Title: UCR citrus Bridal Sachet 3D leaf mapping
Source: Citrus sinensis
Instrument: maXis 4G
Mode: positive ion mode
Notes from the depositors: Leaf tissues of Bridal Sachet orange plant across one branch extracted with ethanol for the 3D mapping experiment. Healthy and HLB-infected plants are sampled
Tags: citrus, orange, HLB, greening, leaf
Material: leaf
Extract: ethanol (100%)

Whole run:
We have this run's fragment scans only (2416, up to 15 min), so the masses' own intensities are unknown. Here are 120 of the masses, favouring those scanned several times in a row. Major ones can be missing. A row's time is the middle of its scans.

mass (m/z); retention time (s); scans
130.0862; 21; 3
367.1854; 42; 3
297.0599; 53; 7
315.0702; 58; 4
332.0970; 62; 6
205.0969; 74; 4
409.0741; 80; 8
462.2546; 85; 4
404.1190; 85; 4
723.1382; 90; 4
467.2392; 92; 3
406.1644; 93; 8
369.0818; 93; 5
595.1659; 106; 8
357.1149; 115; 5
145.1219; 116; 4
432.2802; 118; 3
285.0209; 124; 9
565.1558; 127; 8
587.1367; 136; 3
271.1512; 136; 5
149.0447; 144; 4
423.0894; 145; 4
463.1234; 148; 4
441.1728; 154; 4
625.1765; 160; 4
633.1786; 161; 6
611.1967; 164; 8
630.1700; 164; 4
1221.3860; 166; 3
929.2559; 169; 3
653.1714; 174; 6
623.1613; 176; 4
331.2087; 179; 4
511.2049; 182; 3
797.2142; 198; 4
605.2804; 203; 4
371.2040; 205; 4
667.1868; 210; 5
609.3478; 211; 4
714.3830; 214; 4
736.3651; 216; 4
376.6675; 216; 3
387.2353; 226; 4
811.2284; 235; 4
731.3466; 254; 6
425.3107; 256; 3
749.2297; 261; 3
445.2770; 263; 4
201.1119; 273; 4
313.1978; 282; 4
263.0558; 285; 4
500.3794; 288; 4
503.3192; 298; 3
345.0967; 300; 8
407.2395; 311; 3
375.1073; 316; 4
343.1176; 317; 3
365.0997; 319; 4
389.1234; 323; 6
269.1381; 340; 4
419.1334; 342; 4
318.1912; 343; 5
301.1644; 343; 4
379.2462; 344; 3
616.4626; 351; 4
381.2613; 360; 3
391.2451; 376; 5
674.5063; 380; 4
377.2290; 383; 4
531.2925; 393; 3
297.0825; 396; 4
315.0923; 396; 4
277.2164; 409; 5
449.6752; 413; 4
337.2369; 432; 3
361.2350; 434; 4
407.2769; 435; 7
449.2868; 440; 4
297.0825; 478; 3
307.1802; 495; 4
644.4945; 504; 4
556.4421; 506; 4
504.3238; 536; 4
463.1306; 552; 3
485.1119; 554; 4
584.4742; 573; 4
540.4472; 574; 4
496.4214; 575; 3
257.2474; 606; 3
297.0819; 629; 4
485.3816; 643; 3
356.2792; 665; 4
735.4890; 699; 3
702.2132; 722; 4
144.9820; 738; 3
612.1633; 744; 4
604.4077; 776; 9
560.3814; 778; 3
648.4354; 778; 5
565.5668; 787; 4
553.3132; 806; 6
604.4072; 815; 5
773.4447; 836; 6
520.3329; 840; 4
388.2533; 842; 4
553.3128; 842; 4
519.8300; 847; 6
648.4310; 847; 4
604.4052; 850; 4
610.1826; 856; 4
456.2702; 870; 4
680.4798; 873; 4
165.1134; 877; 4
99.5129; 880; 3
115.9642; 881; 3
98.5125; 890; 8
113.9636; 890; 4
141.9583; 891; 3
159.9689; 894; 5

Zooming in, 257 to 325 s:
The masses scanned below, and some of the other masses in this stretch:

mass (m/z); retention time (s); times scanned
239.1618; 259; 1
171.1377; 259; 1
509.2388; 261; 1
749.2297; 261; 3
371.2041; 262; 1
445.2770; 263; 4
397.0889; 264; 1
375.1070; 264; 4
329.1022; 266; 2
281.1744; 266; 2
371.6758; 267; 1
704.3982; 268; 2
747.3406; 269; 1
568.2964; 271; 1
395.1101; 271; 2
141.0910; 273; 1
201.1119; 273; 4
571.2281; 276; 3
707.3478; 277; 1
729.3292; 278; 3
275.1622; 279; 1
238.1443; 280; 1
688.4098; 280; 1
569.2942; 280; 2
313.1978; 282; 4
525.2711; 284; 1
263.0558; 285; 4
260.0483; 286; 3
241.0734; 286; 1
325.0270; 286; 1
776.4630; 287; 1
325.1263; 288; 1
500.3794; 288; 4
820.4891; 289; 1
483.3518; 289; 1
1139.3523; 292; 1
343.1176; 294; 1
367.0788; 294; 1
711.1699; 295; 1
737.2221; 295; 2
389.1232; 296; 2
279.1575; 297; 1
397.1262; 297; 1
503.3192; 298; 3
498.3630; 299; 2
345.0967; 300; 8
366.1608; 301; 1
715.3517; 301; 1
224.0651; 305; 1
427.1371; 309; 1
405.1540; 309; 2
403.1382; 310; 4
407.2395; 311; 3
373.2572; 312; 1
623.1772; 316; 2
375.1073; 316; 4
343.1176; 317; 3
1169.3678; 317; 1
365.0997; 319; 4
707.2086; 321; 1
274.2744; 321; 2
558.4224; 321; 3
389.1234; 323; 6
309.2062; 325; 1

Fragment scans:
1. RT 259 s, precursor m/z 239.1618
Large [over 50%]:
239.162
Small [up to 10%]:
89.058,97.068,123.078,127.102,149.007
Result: The ion is C12H24NaO3+. Another ion of the same compound would help confirm this.

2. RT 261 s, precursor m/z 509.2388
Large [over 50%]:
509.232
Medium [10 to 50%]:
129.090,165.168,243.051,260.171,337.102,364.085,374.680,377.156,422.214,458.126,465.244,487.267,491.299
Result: Neutral losses: CO2 to 465.244.

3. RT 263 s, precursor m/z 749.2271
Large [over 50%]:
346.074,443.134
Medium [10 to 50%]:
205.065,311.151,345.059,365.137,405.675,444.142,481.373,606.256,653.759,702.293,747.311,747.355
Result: Tentative composition C33H42NaO18+. A better scan would help confirm this.

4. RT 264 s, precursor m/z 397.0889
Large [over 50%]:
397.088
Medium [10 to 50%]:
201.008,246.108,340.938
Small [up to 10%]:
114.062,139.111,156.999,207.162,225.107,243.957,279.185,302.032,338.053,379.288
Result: Tentative composition C19H18NaO8+. Another ion of the same compound would help confirm this.

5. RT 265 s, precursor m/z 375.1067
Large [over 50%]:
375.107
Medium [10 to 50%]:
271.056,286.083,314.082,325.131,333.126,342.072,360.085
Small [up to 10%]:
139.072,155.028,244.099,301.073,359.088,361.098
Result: The ion is C19H19O8+. A better scan would help confirm this.

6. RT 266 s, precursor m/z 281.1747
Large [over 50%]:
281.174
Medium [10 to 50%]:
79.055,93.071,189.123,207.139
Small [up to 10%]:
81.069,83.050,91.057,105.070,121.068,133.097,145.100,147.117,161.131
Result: The ion is C16H25O4+.

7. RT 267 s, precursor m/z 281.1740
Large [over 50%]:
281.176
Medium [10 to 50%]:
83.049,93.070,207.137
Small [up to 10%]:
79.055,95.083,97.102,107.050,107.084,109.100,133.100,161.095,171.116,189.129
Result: The ion is C16H25O4+.

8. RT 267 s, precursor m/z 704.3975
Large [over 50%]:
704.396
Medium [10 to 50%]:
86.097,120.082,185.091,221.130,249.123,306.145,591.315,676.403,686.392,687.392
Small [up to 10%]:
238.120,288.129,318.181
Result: Neutral losses: CO to 676.403. Likely formula C34H53N7O9 ([M+H]+, ion C34H54N7O9+). Class: Carboxylic acids and derivatives.

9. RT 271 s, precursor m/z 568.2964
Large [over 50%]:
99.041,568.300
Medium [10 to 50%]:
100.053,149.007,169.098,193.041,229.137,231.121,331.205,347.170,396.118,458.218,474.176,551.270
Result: Neutral losses: NH3 to 551.270. Formula candidates: C29H43N3NaO7+ 0.17.

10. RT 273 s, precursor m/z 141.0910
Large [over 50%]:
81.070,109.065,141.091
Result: Neutral losses: CH4O to 109.065, C2H4O2 to 81.070. Likely formula C8H12O2 ([M+H]+, ion C8H13O2+).

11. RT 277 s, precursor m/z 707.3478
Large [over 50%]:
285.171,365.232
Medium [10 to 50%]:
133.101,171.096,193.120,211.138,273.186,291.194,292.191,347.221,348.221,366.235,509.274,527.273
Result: Tentative composition C33H55O16+.

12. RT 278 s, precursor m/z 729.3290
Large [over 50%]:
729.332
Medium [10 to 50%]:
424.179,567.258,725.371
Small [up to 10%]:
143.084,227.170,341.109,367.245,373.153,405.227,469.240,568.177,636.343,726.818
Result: Neutral losses: C12H20O10 to 405.227. Tentative composition C33H54NaO16+. Another ion of the same compound would help confirm this.

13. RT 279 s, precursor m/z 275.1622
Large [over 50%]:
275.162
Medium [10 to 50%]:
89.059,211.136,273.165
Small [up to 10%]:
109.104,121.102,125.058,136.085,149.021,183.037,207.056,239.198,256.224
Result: The ion is C15H24NaO3+. Another ion of the same compound would help confirm this.

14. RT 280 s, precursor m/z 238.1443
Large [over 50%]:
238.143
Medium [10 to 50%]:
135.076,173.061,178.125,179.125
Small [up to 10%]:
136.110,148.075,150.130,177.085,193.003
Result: The ion is C13H20NO3+. A better scan would help confirm this.

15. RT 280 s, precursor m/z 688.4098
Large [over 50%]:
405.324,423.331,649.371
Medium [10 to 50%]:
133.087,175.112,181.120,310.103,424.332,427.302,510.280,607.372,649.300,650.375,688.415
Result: No confident match or formula.

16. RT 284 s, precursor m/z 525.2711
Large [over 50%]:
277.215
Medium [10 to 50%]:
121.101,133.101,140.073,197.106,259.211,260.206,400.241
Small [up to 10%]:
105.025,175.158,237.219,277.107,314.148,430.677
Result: Fragments with one fitting formula: 133.101 C10H13+, 121.101 C9H13+.

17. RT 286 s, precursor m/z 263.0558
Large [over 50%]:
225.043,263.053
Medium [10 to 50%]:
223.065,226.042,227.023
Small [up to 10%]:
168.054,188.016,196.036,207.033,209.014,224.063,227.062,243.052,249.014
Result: Reads as siloxane background ion.

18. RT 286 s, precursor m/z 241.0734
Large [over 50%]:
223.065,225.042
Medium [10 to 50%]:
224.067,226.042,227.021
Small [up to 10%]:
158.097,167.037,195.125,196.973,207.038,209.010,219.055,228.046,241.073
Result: Reads as siloxane background ion.

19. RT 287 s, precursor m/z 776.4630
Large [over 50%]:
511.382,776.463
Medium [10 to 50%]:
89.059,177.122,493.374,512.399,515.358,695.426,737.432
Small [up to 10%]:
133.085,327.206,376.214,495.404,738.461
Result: Fragments with one fitting formula: 89.059 C4H9O2+.

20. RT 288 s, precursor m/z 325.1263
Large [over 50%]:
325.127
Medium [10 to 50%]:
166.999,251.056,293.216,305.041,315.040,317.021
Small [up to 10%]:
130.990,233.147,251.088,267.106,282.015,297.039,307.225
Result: The ion is C14H22NaO7+. Another ion of the same compound would help confirm this.

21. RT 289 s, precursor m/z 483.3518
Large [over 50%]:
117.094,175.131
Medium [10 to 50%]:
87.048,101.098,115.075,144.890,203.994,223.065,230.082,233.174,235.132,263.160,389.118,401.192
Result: The ion is C24H51O9+. Much of the strong signal is not assigned to this ion.

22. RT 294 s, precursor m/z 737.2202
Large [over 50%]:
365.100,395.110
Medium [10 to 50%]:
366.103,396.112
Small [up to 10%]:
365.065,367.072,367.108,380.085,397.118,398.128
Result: Tentative composition C32H42NaO18+. A better scan would help confirm this.

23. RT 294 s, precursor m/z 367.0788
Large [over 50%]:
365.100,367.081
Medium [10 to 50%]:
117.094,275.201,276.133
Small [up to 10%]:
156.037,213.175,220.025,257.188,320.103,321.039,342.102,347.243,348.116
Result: Tentative composition C18H16NaO7+. A better scan would help confirm this. Much of the strong signal is not assigned to this ion.

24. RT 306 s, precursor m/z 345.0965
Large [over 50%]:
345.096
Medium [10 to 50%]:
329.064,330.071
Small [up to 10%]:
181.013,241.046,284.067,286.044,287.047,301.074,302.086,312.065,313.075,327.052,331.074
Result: Likely formula C18H16O7 ([M+H]+, ion C18H17O7+). Class: Flavonoids.

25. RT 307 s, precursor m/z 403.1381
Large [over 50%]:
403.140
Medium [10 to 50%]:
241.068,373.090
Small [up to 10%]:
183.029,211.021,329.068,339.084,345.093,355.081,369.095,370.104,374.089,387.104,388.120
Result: Likely formula C21H22O8 ([M+H]+, ion C21H23O8+).
Candidates for C21H22O8 [M+H]+, with the chance of each:
Nobiletin, COc1ccc(-c2cc(=O)c3c(OC)c(OC)c(OC)c(OC)c3o2)cc1OC: 0.27
COc1ccc(OC)c(-c2cc(=O)c3c(OC)c(OC)c(OC)c(OC)c3o2)c1: 0.05
2-(2,6-dimethoxyphenyl)-5,6,7,8-tetramethoxychromen-4-one, COc1cccc(OC)c1-c1cc(=O)c2c(OC)c(OC)c(OC)c(OC)c2o1: 0.05
other: 0.63

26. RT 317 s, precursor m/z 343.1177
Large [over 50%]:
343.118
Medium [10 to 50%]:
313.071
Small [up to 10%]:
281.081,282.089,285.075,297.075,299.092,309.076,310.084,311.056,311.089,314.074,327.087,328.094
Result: Putatively Scutellarein tetramethyl ether (C19H18O6, [M+H]+): COc1ccc(-c2cc(=O)c3c(OC)c(OC)c(OC)cc3o2)cc1

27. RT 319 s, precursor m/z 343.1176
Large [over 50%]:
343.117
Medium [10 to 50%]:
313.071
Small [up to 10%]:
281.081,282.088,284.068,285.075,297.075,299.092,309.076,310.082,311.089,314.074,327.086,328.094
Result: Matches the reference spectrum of Scutellarein tetramethyl ether. Formula C19H18O6, ion [M+H]+, structure COc1ccc(-c2cc(=O)c3c(OC)c(OC)c(OC)cc3o2)cc1. Isomers are not excluded. (Phenylpropanoids and polyketides > Flavonoids)

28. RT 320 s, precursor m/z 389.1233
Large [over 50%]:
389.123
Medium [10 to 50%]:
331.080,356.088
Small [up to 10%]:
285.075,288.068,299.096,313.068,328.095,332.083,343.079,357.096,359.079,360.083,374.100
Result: Formula C20H20O8, ion [M+H]+. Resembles Artemetin (COc1ccc(-c2oc3cc(OC)c(OC)c(O)c3c(=O)c2OC)cc1OC) but not peak for peak; possibly an isomer. Class: Phenylpropanoids and polyketides > Flavonoids.

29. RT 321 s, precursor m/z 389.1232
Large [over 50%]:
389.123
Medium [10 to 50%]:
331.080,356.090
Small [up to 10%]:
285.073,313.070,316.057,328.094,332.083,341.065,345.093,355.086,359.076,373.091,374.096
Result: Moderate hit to Artemetin, COc1ccc(-c2oc3cc(OC)c(OC)c(O)c3c(=O)c2OC)cc1OC; C20H20O8 as [M+H]+. The formula is firmer than the structure. (Phenylpropanoids and polyketides > Flavonoids)

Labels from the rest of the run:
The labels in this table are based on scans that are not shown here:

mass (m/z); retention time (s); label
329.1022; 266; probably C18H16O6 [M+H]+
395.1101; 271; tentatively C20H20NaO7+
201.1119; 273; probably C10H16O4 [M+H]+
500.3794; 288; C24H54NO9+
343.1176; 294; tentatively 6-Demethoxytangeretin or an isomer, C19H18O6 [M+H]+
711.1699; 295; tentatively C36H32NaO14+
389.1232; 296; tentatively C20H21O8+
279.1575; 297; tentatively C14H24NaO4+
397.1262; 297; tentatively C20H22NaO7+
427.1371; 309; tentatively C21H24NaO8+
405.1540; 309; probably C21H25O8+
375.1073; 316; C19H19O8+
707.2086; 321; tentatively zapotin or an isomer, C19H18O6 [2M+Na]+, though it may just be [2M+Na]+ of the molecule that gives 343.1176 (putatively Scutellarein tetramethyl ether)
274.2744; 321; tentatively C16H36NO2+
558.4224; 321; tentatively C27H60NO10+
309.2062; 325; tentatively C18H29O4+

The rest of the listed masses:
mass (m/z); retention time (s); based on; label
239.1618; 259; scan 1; probably C12H24NaO3+
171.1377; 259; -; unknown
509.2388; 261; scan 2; unknown
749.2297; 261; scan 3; tentatively C33H42NaO18+
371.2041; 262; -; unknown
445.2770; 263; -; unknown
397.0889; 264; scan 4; tentatively C19H18NaO8+
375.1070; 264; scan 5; probably C19H19O8+
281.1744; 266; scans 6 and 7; probably C16H25O4+
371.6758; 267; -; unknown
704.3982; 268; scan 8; probably C34H53N7O9 [M+H]+
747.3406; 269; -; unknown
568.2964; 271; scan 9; unknown
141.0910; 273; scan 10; probably C8H12O2 [M+H]+
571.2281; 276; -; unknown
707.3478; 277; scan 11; tentatively C33H55O16+
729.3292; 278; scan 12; tentatively C33H54NaO16+
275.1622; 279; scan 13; probably C15H24NaO3+
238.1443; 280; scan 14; probably C13H20NO3+
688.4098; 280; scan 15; unknown
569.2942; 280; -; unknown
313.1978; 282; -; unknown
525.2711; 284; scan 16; unknown
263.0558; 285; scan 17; probably a siloxane background ion
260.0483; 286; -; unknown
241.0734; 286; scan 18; probably a siloxane background ion
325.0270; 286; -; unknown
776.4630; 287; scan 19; unknown
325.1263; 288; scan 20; probably C14H22NaO7+
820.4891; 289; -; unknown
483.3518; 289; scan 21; probably C24H51O9+ (the spectrum may be mixed)
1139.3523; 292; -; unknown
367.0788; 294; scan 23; tentatively C18H16NaO7+ (the spectrum may be mixed)
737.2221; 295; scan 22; tentatively C32H42NaO18+
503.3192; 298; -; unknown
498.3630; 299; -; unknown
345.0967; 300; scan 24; probably C18H16O7 [M+H]+
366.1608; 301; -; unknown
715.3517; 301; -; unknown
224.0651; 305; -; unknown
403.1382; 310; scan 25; probably C21H22O8 [M+H]+
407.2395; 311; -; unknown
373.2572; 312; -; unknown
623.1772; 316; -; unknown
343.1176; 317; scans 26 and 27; putatively Scutellarein tetramethyl ether, C19H18O6 [M+H]+
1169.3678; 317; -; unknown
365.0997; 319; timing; probably [M+Na]+ of the molecule that gives 343.1176 (putatively Scutellarein tetramethyl ether)
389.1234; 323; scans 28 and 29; tentatively Artemetin or an isomer, C20H20O8 [M+H]+

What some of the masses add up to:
- At 317 s, 2 masses probably come from one molecule, putatively Scutellarein tetramethyl ether (C19H18O6): 343.1176 [M+H]+ and 365.0997 [M+Na]+.